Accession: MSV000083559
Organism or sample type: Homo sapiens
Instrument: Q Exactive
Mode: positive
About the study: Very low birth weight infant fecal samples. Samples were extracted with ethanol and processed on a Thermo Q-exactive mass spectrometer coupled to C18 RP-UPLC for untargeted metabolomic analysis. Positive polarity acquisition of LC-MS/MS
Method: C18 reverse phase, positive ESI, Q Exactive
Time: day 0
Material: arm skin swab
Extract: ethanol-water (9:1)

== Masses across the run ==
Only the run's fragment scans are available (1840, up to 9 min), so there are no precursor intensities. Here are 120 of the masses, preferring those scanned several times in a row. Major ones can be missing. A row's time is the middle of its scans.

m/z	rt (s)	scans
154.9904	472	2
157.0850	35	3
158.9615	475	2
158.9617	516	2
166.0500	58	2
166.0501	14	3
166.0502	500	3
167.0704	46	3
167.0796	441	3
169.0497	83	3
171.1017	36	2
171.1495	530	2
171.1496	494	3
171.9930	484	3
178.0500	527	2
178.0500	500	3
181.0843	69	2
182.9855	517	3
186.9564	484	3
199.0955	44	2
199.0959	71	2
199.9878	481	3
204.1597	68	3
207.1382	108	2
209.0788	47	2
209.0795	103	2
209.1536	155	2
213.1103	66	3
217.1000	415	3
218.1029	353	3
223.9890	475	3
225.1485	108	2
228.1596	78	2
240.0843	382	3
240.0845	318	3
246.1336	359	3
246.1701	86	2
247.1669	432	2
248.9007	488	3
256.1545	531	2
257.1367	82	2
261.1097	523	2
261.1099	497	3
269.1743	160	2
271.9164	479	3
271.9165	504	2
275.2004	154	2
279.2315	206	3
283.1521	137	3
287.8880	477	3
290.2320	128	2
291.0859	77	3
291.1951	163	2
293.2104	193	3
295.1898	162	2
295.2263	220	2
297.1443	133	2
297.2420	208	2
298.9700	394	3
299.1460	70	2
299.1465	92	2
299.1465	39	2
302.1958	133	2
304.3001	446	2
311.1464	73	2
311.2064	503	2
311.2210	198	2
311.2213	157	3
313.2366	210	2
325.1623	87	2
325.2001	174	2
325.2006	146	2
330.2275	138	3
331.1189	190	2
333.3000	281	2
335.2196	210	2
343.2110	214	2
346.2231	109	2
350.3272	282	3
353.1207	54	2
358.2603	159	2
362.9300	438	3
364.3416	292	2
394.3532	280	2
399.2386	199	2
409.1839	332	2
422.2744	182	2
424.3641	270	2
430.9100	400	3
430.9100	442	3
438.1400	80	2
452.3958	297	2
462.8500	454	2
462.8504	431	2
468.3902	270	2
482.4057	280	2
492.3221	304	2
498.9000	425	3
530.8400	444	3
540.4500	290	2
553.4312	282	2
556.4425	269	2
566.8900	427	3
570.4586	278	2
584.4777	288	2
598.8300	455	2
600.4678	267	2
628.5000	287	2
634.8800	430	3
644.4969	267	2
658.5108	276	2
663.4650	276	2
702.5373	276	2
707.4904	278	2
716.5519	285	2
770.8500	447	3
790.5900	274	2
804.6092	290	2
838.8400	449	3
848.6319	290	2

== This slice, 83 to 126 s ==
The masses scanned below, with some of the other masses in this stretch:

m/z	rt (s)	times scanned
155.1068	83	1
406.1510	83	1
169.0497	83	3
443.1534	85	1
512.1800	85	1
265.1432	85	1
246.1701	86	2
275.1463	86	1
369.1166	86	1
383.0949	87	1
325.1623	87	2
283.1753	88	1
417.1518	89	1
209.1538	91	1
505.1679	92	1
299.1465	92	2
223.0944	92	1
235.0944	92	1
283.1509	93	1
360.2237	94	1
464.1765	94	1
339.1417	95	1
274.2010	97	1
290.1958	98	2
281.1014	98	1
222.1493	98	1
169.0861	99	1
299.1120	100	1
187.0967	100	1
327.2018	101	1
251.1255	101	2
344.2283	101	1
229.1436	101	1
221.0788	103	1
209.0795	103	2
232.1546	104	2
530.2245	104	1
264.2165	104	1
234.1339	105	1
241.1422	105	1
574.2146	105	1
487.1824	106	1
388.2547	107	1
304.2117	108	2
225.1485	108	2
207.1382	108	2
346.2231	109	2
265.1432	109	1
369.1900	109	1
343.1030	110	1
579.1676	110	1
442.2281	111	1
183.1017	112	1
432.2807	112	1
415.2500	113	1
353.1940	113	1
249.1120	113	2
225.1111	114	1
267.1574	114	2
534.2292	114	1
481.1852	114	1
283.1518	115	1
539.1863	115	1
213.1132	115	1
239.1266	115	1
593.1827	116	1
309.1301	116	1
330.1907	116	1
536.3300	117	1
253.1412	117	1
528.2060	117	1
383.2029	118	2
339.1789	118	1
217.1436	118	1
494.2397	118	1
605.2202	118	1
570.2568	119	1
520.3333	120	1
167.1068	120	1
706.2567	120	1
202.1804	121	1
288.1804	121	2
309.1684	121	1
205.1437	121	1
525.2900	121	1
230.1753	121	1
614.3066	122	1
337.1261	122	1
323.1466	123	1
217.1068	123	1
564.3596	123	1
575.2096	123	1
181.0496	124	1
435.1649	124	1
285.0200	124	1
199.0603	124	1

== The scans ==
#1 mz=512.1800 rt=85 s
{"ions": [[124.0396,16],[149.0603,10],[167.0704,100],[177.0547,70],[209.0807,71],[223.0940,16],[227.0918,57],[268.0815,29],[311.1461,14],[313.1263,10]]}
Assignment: Ion C23H30NO12+, likely [M+H]+ of C23H29NO12; structure open. (p = 0.94).
Peaks: 268.0815 C12H14NO6+; 227.0918 C11H15O5+; 209.0807 C11H13O4+; 177.0547 C10H9O3+; 167.0704 C9H11O3+; 149.0603 C9H9O2+; 124.0396 C6H6NO2+

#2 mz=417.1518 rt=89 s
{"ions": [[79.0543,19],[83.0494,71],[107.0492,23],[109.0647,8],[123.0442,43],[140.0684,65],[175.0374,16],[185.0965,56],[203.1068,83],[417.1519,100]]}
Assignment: Ion C20H26NaO8+, likely [M+Na]+ of C20H26O8; structure open. (p = 0.76).
Peaks: 417.1519 C20H26NaO8+ precursor; 203.1068 C13H15O2+; 185.0965 C13H13O+; 175.0374 C8H8NaO3+; 123.0442 C7H7O2+; 109.0647 C7H9O+; 107.0492 C7H7O+; 83.0494 C5H7O+; 79.0543 C6H7+

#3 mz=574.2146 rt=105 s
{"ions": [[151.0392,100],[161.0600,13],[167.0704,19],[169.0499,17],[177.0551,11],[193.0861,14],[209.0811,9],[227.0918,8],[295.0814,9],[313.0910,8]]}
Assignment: Ion C25H36NO14+, likely [M+NH4]+ of C25H32O14; structure open. (p = 0.99).
Peaks: 313.0910 C14H17O8+; 295.0814 C14H15O7+; 227.0918 C11H15O5+; 209.0811 C11H13O4+; 193.0861 C11H13O3+; 177.0551 C10H9O3+; 169.0499 C8H9O4+; 167.0704 C9H11O3+; 161.0600 C10H9O2+; 151.0392 C8H7O3+

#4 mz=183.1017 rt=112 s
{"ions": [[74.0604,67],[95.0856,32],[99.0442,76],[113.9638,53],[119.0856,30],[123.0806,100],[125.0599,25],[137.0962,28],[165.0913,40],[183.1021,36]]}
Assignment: Ion C10H15O3+, likely [M+H]+ of C10H14O3; structure open. (p = 0.89).
Peaks: 183.1021 C10H15O3+ precursor; 165.0913 C10H13O2+ loss of H2O; 137.0962 C9H13O+ loss of CH2O2; 125.0599 C7H9O2+ loss of C3H6O; 123.0806 C8H11O+ loss of C2H4O2; 119.0856 C9H11+ loss of CH2O2 + H2O; 99.0442 C5H7O2+ loss of C5H8O; 95.0856 C7H11+ loss of C3H4O3

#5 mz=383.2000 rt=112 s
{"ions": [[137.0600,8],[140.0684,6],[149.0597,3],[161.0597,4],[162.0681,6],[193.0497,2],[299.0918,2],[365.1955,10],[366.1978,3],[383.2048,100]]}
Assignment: Unknown.

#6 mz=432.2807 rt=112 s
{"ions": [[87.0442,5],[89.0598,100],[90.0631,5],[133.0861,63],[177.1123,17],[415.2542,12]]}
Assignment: Likely Nonaethylene glycol, OCCOCCOCCOCCOCCOCCOCCOCCOCCO (C18H38O10, [M+NH4]+). (p = 0.88). Class: Organooxygen compounds.
Candidates for C18H38O10 [M+NH4]+, with the chance of each: Nonaethylene glycol, OCCOCCOCCOCCOCCOCCOCCOCCOCCO, p=88%; something else, p=12%
Peaks: 415.2542 C18H39O10+ loss of NH3; 177.1123 C8H17O4+; 133.0861 C6H13O3+; 89.0598 C4H9O2+; 87.0442 C4H7O2+

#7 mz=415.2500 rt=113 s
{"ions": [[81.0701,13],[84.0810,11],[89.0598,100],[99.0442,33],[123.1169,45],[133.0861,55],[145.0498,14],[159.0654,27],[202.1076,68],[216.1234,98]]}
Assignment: By mass alone: 123.1169 C9H15+, 89.0598 C4H9O2+, 84.0810 C5H10N+, 81.0701 C6H9+. Commonly read as 89.0598 (polyethylene glycol unit), though other structures fit.

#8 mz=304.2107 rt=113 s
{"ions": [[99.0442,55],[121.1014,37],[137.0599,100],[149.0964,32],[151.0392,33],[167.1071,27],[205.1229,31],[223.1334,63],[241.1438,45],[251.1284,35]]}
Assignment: By mass alone: 121.1014 C9H13+. Tentative formulas, best first: C15H30NO5+ 0.25.

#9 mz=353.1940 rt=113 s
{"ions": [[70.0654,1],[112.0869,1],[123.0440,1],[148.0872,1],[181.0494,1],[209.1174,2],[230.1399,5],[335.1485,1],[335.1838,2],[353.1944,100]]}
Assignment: Losses from the precursor: H2O to 335.1838. Tentative formulas, best first: C15H25N6O4+ 0.71. Top candidate: [M+H]+ of C15H24N6O4. Under C15H25N6O4+: peaks explained: 335.1838 C15H23N6O3+, 181.0494 C9H9O4+, 148.0872 C8H10N3+, 123.0440 C7H7O2+, 112.0869 C5H10N3+, 70.0654 C4H8N+.

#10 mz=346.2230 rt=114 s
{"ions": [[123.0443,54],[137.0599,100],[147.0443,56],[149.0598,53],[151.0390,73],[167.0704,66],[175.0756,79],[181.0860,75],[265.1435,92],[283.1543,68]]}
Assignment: Ion C17H32NO6+, likely [M+NH4]+ of C17H28O6; structure open. (p = 0.78).
Peaks: 283.1543 C15H23O5+; 265.1435 C15H21O4+; 181.0860 C10H13O3+; 175.0756 C11H11O2+; 167.0704 C9H11O3+; 151.0390 C8H7O3+; 149.0598 C9H9O2+; 147.0443 C9H7O2+; 137.0599 C8H9O2+; 123.0443 C7H7O2+

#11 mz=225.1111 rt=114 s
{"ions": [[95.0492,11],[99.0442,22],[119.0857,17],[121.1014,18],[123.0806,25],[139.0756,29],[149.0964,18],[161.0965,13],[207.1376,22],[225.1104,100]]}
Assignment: By mass alone: 149.0964 C10H13O+, 123.0806 C8H11O+, 121.1014 C9H13+, 119.0857 C9H11+, 99.0442 C5H7O2+.

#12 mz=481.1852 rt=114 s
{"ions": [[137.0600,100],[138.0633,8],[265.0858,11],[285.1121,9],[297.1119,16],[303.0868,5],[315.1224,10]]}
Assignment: Best ion formula, uncertain: C27H29O8+. (p = 0.86).
Peaks: 315.1224 C18H19O5+; 303.0868 C16H15O6+; 297.1119 C18H17O4+; 285.1121 C17H17O4+; 265.0858 C17H13O3+; 137.0600 C8H9O2+

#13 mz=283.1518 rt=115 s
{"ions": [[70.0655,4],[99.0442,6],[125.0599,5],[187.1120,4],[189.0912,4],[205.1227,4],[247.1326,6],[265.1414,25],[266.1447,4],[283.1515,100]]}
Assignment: Losses from the precursor: H2O to 265.1414. By mass alone: 99.0442 C5H7O2+, 70.0655 C4H8N+. Commonly read as 70.0655 (proline immonium), though other structures fit.

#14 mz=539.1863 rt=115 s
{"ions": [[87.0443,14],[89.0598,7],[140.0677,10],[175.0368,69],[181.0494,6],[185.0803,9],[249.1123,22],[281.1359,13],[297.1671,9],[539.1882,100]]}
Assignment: By mass alone: 89.0598 C4H9O2+, 87.0443 C4H7O2+.

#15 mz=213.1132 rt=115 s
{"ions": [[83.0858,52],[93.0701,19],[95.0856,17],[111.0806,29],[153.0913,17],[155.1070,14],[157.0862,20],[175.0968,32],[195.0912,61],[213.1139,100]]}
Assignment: Best ion formula, uncertain: C11H17O4+. (p = 0.88).
Peaks: 213.1139 C11H17O4+ precursor; 175.0968 C8H15O4+ loss of C3H2; 157.0862 C8H13O3+ loss of C3H4O; 155.1070 C9H15O2+ loss of C2H2O2; 153.0913 C9H13O2+ loss of C2H4O2; 111.0806 C7H11O+; 95.0856 C7H11+; 93.0701 C7H9+; 83.0858 C6H11+

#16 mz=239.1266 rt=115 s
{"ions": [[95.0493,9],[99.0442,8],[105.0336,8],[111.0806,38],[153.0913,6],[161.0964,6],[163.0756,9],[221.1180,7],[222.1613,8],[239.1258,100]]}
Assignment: By mass alone: 111.0806 C7H11O+, 99.0442 C5H7O2+, 95.0493 C6H7O+.

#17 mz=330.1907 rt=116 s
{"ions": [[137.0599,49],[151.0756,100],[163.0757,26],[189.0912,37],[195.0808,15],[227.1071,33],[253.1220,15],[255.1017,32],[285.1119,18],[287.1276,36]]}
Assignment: Ion C16H28NO6+, likely [M+NH4]+ of C16H24O6; structure open. (p = 0.76).
Peaks: 227.1071 C15H15O2+; 163.0757 C10H11O2+; 151.0756 C9H11O2+; 137.0599 C8H9O2+

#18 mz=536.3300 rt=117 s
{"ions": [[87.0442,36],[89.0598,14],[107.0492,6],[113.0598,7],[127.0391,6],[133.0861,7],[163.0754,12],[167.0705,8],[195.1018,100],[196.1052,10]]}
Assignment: Ion C22H50NO13+, likely [M+NH4]+ of C22H46O13; structure open. This scan alone may not settle the call. (p = 0.74).
Peaks: 195.1018 C11H15O3+; 167.0705 C9H11O3+; 163.0754 C10H11O2+; 133.0861 C6H13O3+; 127.0391 C6H7O3+; 113.0598 C6H9O2+; 107.0492 C7H7O+; 89.0598 C4H9O2+; 87.0442 C4H7O2+

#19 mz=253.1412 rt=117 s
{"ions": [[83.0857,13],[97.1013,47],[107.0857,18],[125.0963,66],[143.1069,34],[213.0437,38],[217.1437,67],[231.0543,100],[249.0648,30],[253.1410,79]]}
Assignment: Best ion formula, uncertain: C12H22NaO4+. This spectrum alone may not be enough to confirm it. (p = 0.57).
Peaks: 253.1410 C12H22NaO4+ precursor; 217.1437 C11H21O4+ loss of CHNa; 143.1069 C8H15O2+; 125.0963 C8H13O+; 107.0857 C8H11+; 97.1013 C7H13+; 83.0857 C6H11+

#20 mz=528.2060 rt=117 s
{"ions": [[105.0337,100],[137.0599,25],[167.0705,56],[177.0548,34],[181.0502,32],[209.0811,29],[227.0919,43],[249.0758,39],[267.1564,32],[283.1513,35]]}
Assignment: Ion C24H34NO12+, likely [M+NH4]+ of C24H30O12; structure open. (p = 0.92).
Peaks: 249.0758 C13H13O5+; 227.0919 C11H15O5+; 209.0811 C11H13O4+; 181.0502 C9H9O4+; 177.0548 C10H9O3+; 167.0705 C9H11O3+; 137.0599 C8H9O2+; 105.0337 C7H5O+

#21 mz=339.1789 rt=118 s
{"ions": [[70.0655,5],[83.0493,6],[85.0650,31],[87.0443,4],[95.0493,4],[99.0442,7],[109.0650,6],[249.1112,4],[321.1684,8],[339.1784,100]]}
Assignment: Losses from the precursor: H2O to 321.1684. By mass alone: 109.0650 C7H9O+, 99.0442 C5H7O2+, 95.0493 C6H7O+, 87.0443 C4H7O2+, 85.0650 C5H9O+, 83.0493 C5H7O+, 70.0655 C4H8N+. Commonly read as 70.0655 (proline immonium), though other structures fit.

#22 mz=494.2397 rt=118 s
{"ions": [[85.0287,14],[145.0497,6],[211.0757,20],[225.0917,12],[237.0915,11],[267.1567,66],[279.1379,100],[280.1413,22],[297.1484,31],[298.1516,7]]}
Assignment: Ion C25H36NO9+, likely [M+NH4]+ of C25H32O9; structure open.

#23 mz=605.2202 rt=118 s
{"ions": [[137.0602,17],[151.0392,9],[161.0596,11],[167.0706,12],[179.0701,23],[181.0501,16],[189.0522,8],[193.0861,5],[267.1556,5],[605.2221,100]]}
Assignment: [M+Na]+ of C28H38O13; a weak lead is Lyoniresinol 9'-glucoside, COc1cc(C2c3c(cc(OC)c(O)c3OC)CC(CO)C2COC2OC(CO)C(O)C(O)C2O)cc(OC)c1O or something close to it. (p = 0.53).
Candidates for C28H38O13 [M+Na]+, with the chance of each: Lyoniresinol 9'-glucoside, COc1cc(C2c3c(cc(OC)c(O)c3OC)CC(CO)C2COC2OC(CO)C(O)C(O)C2O)cc(OC)c1O, p=35%; Lyoniresinol 9-glucoside, COc1cc(C2c3c(cc(OC)c(O)c3OC)CC(COC3OC(CO)C(O)C(O)C3O)C2CO)cc(OC)c1O, p=5%; something else, p=60%
Peaks: 605.2221 C28H38NaO13+ precursor; 267.1556 C13H24NaO4+; 193.0861 C11H13O3+; 189.0522 C9H10NaO3+; 181.0501 C9H9O4+; 179.0701 C10H11O3+; 167.0706 C9H11O3+; 161.0596 C10H9O2+; 151.0392 C8H7O3+; 137.0602 C8H9O2+

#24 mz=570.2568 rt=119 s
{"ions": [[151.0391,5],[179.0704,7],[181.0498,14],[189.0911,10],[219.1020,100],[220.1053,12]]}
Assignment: [M+NH4]+ of C27H36O12; a weak lead is 5'-Methoxyisolariciresinol 3alpha-O-beta-glucopyranoside, COc1cc2c(cc1O)C(c1cc(OC)c(O)c(OC)c1)C(COC1OC(CO)C(O)C(O)C1O)C(CO)C2 or something close to it. (p = 0.53). Class: Lignan glycosides.
Candidates for C27H36O12 [M+NH4]+, with the chance of each: 5'-Methoxyisolariciresinol 3alpha-O-beta-glucopyranoside, COc1cc2c(cc1O)C(c1cc(OC)c(O)c(OC)c1)C(COC1OC(CO)C(O)C(O)C1O)C(CO)C2, p=17%; Lyoniside, COc1cc(C2c3c(cc(OC)c(O)c3OC)CC(CO)C2COC2OCC(O)C(O)C2O)cc(OC)c1O, p=13%; something else, p=70%
Peaks: 219.1020 C13H15O3+; 189.0911 C12H13O2+; 181.0498 C9H9O4+; 179.0704 C10H11O3+; 151.0391 C8H7O3+

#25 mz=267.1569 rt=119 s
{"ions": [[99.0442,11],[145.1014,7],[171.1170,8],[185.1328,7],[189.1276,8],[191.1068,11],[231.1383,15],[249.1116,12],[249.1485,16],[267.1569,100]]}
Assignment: Best ion formula, uncertain: C13H24NaO4+. This scan alone may not settle the call. (p = 0.81).
Peaks: 267.1569 C13H24NaO4+ precursor; 189.1276 C13H17O+; 171.1170 C13H15+; 145.1014 C11H13+; 99.0442 C5H7O2+

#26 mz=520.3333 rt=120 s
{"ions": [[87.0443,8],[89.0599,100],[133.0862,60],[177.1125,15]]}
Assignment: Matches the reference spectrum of undecaethylene glycol. Formula C22H46O12, ion [M+NH4]+, structure OCCOCCOCCOCCOCCOCCOCCOCCOCCOCCOCCO.
Peaks: 177.1125 C8H17O4+; 133.0862 C6H13O3+; 89.0599 C4H9O2+; 87.0443 C4H7O2+

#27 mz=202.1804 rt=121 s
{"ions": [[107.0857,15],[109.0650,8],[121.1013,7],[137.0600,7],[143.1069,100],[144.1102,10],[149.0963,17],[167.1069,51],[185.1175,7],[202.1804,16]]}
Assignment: Likely Hexanoylcholine, CCCCCC(=O)OCC[N+](C)(C)C (C11H24NO2, [M]+). (p = 0.71).
Candidates for C11H24NO2 [M]+, with the chance of each: Hexanoylcholine, CCCCCC(=O)OCC[N+](C)(C)C, p=71%; something else, p=29%
Peaks: 202.1804 C11H24NO2+ precursor; 143.1069 C8H15O2+ loss of C3H9N; 121.1013 C9H13+; 109.0650 C7H9O+; 107.0857 C8H11+

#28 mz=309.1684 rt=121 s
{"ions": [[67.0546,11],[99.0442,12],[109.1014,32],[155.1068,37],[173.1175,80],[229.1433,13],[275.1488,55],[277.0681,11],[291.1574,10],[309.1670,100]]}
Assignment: Best ion formula, uncertain: C15H26NaO5+. (p = 0.63).
Peaks: 309.1670 C15H26NaO5+ precursor; 291.1574 C15H24NaO4+ loss of H2O; 229.1433 C12H21O4+ loss of C3H5NaO; 173.1175 C9H17O3+; 155.1068 C9H15O2+; 109.1014 C8H13+; 99.0442 C5H7O2+; 67.0546 C5H7+

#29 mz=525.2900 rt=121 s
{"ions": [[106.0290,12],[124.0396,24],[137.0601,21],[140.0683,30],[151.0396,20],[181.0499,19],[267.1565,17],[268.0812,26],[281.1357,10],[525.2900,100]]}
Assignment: Appears at about the same time as scan 26, and together they fit one molecule, C22H46O12, as [M+NH4]+ there and [M+Na]+ here. Going by this scan only: Best ion formula, uncertain: C24H45O12+. This scan alone may not settle the call.

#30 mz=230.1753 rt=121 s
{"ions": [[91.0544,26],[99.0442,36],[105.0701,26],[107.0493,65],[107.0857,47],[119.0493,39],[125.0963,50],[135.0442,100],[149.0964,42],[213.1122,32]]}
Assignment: The ion is C12H24NO3+. (p = 1.00).
Peaks: 149.0964 C10H13O+; 125.0963 C8H13O+; 119.0493 C8H7O+; 107.0857 C8H11+; 107.0493 C7H7O+; 105.0701 C8H9+; 99.0442 C5H7O2+; 91.0544 C7H7+

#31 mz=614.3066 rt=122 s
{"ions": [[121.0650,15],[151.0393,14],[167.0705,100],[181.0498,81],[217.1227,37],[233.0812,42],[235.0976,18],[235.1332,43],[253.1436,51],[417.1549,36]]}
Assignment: [M+NH4]+ of C26H44O15; a weak lead is CC(CC=CCC(C)C(CC(=O)O)OC1OC(COC2OC(C)C(O)C(O)C2O)C(O)C(O)C1O)C(O)CC(=O)O or something close to it. (p = 0.51).
Candidates for C26H44O15 [M+NH4]+, with the chance of each: CC(CC=CCC(C)C(CC(=O)O)OC1OC(COC2OC(C)C(O)C(O)C2O)C(O)C(O)C1O)C(O)CC(=O)O, p=12%; something else, p=88%
Peaks: 253.1436 C14H21O4+; 235.1332 C14H19O3+; 235.0976 C13H15O4+; 233.0812 C13H13O4+; 217.1227 C14H17O2+; 181.0498 C9H9O4+; 167.0705 C9H11O3+; 151.0393 C8H7O3+; 121.0650 C8H9O+

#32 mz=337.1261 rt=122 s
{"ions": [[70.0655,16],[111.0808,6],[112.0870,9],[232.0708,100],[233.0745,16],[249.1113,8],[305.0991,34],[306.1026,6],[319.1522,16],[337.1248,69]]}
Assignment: Losses from the precursor: CH4O to 305.0991. By mass alone: 112.0870 C5H10N3+, 111.0808 C7H11O+, 70.0655 C4H8N+. Commonly read as 70.0655 (proline immonium), though other structures fit.

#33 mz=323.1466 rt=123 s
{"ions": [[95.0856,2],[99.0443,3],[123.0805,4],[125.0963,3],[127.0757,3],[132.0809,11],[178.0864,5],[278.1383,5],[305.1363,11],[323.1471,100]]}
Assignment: Best ion formula, uncertain: C15H24NaO6+. (p = 0.64).
Peaks: 323.1471 C15H24NaO6+ precursor; 305.1363 C15H22NaO5+ loss of H2O; 127.0757 C7H11O2+; 125.0963 C8H13O+; 123.0805 C8H11O+; 99.0443 C5H7O2+; 95.0856 C7H11+

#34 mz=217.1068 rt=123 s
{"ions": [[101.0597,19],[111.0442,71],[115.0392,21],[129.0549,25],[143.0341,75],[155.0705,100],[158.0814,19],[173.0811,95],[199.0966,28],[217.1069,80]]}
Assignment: Best ion formula, uncertain: C10H17O5+. (p = 0.69).
Peaks: 217.1069 C10H17O5+ precursor; 199.0966 C10H15O4+ loss of H2O; 173.0811 C8H13O4+ loss of C2H4O; 155.0705 C8H11O3+ loss of C2H6O2; 143.0341 C6H7O4+ loss of C4H10O; 129.0549 C6H9O3+ loss of C4H8O2; 115.0392 C5H7O3+; 111.0442 C6H7O2+; 101.0597 C5H9O2+

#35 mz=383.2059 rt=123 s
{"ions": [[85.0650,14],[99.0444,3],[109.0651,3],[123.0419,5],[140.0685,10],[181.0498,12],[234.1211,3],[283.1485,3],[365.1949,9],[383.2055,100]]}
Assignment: Best ion formula, uncertain: C18H32NaO7+. This scan alone may not settle the call. (p = 0.71).
Peaks: 383.2055 C18H32NaO7+ precursor; 365.1949 C18H30NaO6+ loss of H2O; 181.0498 C9H9O4+; 123.0419 C5H8NaO2+; 109.0651 C7H9O+; 99.0444 C5H7O2+; 85.0650 C5H9O+

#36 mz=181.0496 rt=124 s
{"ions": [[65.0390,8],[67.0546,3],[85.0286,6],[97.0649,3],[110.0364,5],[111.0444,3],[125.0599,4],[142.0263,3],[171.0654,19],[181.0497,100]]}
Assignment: The ion is C9H9O4+. Possibly formed in the source. (p = 1.00).
Peaks: 181.0497 C9H9O4+ precursor; 142.0263 C6H6O4+•; 125.0599 C7H9O2+ loss of C2O2; 111.0444 C6H7O2+ loss of C3H2O2; 110.0364 C6H6O2+•; 97.0649 C6H9O+ loss of C3O3; 85.0286 C4H5O2+ loss of C5H4O2; 67.0546 C5H7+; 65.0390 C5H5+

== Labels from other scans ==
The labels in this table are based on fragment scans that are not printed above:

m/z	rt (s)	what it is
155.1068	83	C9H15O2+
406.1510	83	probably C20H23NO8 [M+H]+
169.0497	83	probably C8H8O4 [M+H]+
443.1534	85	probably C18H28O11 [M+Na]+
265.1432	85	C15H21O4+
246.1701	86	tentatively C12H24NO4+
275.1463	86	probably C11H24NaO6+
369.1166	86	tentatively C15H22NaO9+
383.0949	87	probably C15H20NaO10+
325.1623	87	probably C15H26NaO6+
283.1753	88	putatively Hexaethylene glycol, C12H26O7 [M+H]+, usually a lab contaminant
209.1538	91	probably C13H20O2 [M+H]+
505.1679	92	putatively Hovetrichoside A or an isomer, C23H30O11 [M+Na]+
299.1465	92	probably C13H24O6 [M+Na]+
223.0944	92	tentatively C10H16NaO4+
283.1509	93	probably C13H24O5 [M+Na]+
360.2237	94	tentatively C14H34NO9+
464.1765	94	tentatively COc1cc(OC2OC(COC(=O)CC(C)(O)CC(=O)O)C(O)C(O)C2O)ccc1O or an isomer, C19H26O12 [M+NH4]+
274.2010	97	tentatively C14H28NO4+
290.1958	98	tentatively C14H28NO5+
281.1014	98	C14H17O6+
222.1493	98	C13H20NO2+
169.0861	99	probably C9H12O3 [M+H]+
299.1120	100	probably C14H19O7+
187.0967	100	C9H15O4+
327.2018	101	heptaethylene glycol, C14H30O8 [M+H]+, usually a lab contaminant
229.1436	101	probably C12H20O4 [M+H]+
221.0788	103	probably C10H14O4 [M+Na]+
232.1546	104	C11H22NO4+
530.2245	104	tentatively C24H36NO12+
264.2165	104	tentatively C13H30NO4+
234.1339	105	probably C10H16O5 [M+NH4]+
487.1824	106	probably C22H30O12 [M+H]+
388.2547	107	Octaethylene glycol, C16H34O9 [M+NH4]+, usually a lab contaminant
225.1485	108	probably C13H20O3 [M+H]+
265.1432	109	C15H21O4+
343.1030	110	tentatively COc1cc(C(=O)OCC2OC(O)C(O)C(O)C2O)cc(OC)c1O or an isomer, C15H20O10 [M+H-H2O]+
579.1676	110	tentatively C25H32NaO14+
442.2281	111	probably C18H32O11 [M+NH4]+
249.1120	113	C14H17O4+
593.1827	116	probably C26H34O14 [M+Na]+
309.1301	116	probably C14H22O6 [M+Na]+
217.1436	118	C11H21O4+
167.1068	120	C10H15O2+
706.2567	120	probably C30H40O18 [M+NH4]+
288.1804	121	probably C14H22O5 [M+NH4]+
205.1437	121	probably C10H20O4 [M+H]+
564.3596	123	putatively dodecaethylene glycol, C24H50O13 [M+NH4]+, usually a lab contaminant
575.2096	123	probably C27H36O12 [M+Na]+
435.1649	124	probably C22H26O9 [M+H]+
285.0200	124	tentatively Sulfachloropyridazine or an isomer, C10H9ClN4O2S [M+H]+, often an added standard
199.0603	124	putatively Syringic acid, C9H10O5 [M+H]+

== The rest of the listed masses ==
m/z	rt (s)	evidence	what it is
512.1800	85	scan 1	probably C23H29NO12 [M+H]+
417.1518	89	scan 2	probably C20H26O8 [M+Na]+
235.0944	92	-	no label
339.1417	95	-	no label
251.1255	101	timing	probably [M+Na]+ of the molecule that gives 229.1436 (C12H20O4)
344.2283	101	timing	probably [M+NH4]+ of the molecule that gives 327.2018 (heptaethylene glycol), usually a lab contaminant
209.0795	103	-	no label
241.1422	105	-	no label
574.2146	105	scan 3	probably C25H32O14 [M+NH4]+
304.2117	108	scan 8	no label
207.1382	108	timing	probably [M+H-H2O]+ of the molecule that gives 225.1485 (C13H20O3)
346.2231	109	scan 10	probably C17H28O6 [M+NH4]+
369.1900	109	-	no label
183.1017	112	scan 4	probably C10H14O3 [M+H]+
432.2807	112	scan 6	likely Nonaethylene glycol, C18H38O10 [M+NH4]+, usually a lab contaminant
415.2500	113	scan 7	no label
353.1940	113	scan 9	no label
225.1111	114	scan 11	no label
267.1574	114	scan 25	tentatively C13H24NaO4+
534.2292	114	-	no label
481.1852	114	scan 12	tentatively C27H29O8+
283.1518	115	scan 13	no label
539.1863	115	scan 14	no label
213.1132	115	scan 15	tentatively C11H17O4+
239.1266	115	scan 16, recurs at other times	no label (perhaps background, or a peak's tail)
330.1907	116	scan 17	probably C16H24O6 [M+NH4]+
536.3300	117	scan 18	probably C22H46O13 [M+NH4]+
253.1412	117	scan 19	tentatively C12H22NaO4+
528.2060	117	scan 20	probably C24H30O12 [M+NH4]+
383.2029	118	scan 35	tentatively C18H32NaO7+
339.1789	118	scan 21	no label
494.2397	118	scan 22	probably C25H32O9 [M+NH4]+
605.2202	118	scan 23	tentatively Lyoniresinol 9'-glucoside or an isomer, C28H38O13 [M+Na]+
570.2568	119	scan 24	tentatively 5'-Methoxyisolariciresinol 3alpha-O-beta-glucopyranoside or an isomer, C27H36O12 [M+NH4]+
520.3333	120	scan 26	putatively undecaethylene glycol, C22H46O12 [M+NH4]+, usually a lab contaminant
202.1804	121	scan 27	likely Hexanoylcholine, C11H24NO2 [M]+
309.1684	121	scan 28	tentatively C15H26NaO5+
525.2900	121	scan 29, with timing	tentatively C24H45O12+, though it may just be [M+Na]+ of the molecule that gives 520.3333 (putatively undecaethylene glycol), usually a lab contaminant
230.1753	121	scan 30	C12H24NO3+
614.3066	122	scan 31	tentatively CC(CC=CCC(C)C(CC(=O)O)OC1OC(COC2OC(C)C(O)C(O)C2O)C(O)C(O)C1O)C(O)CC(=O)O or an isomer, C26H44O15 [M+NH4]+
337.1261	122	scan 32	no label
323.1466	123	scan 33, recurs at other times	tentatively C15H24NaO6+ (perhaps background, or a peak's tail)
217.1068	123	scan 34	tentatively C10H17O5+
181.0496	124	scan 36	C9H9O4+

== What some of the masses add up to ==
- At 101 s, 2 masses probably come from one molecule, heptaethylene glycol (C14H30O8), usually a lab contaminant: 327.2018 [M+H]+ and 344.2283 [M+NH4]+.
- At 101 s, 2 masses probably come from one molecule, C12H20O4: 229.1436 [M+H]+ and 251.1255 [M+Na]+.
- At 108 s, 2 masses probably come from one molecule, C13H20O3: 225.1485 [M+H]+ and 207.1382 [M+H-H2O]+.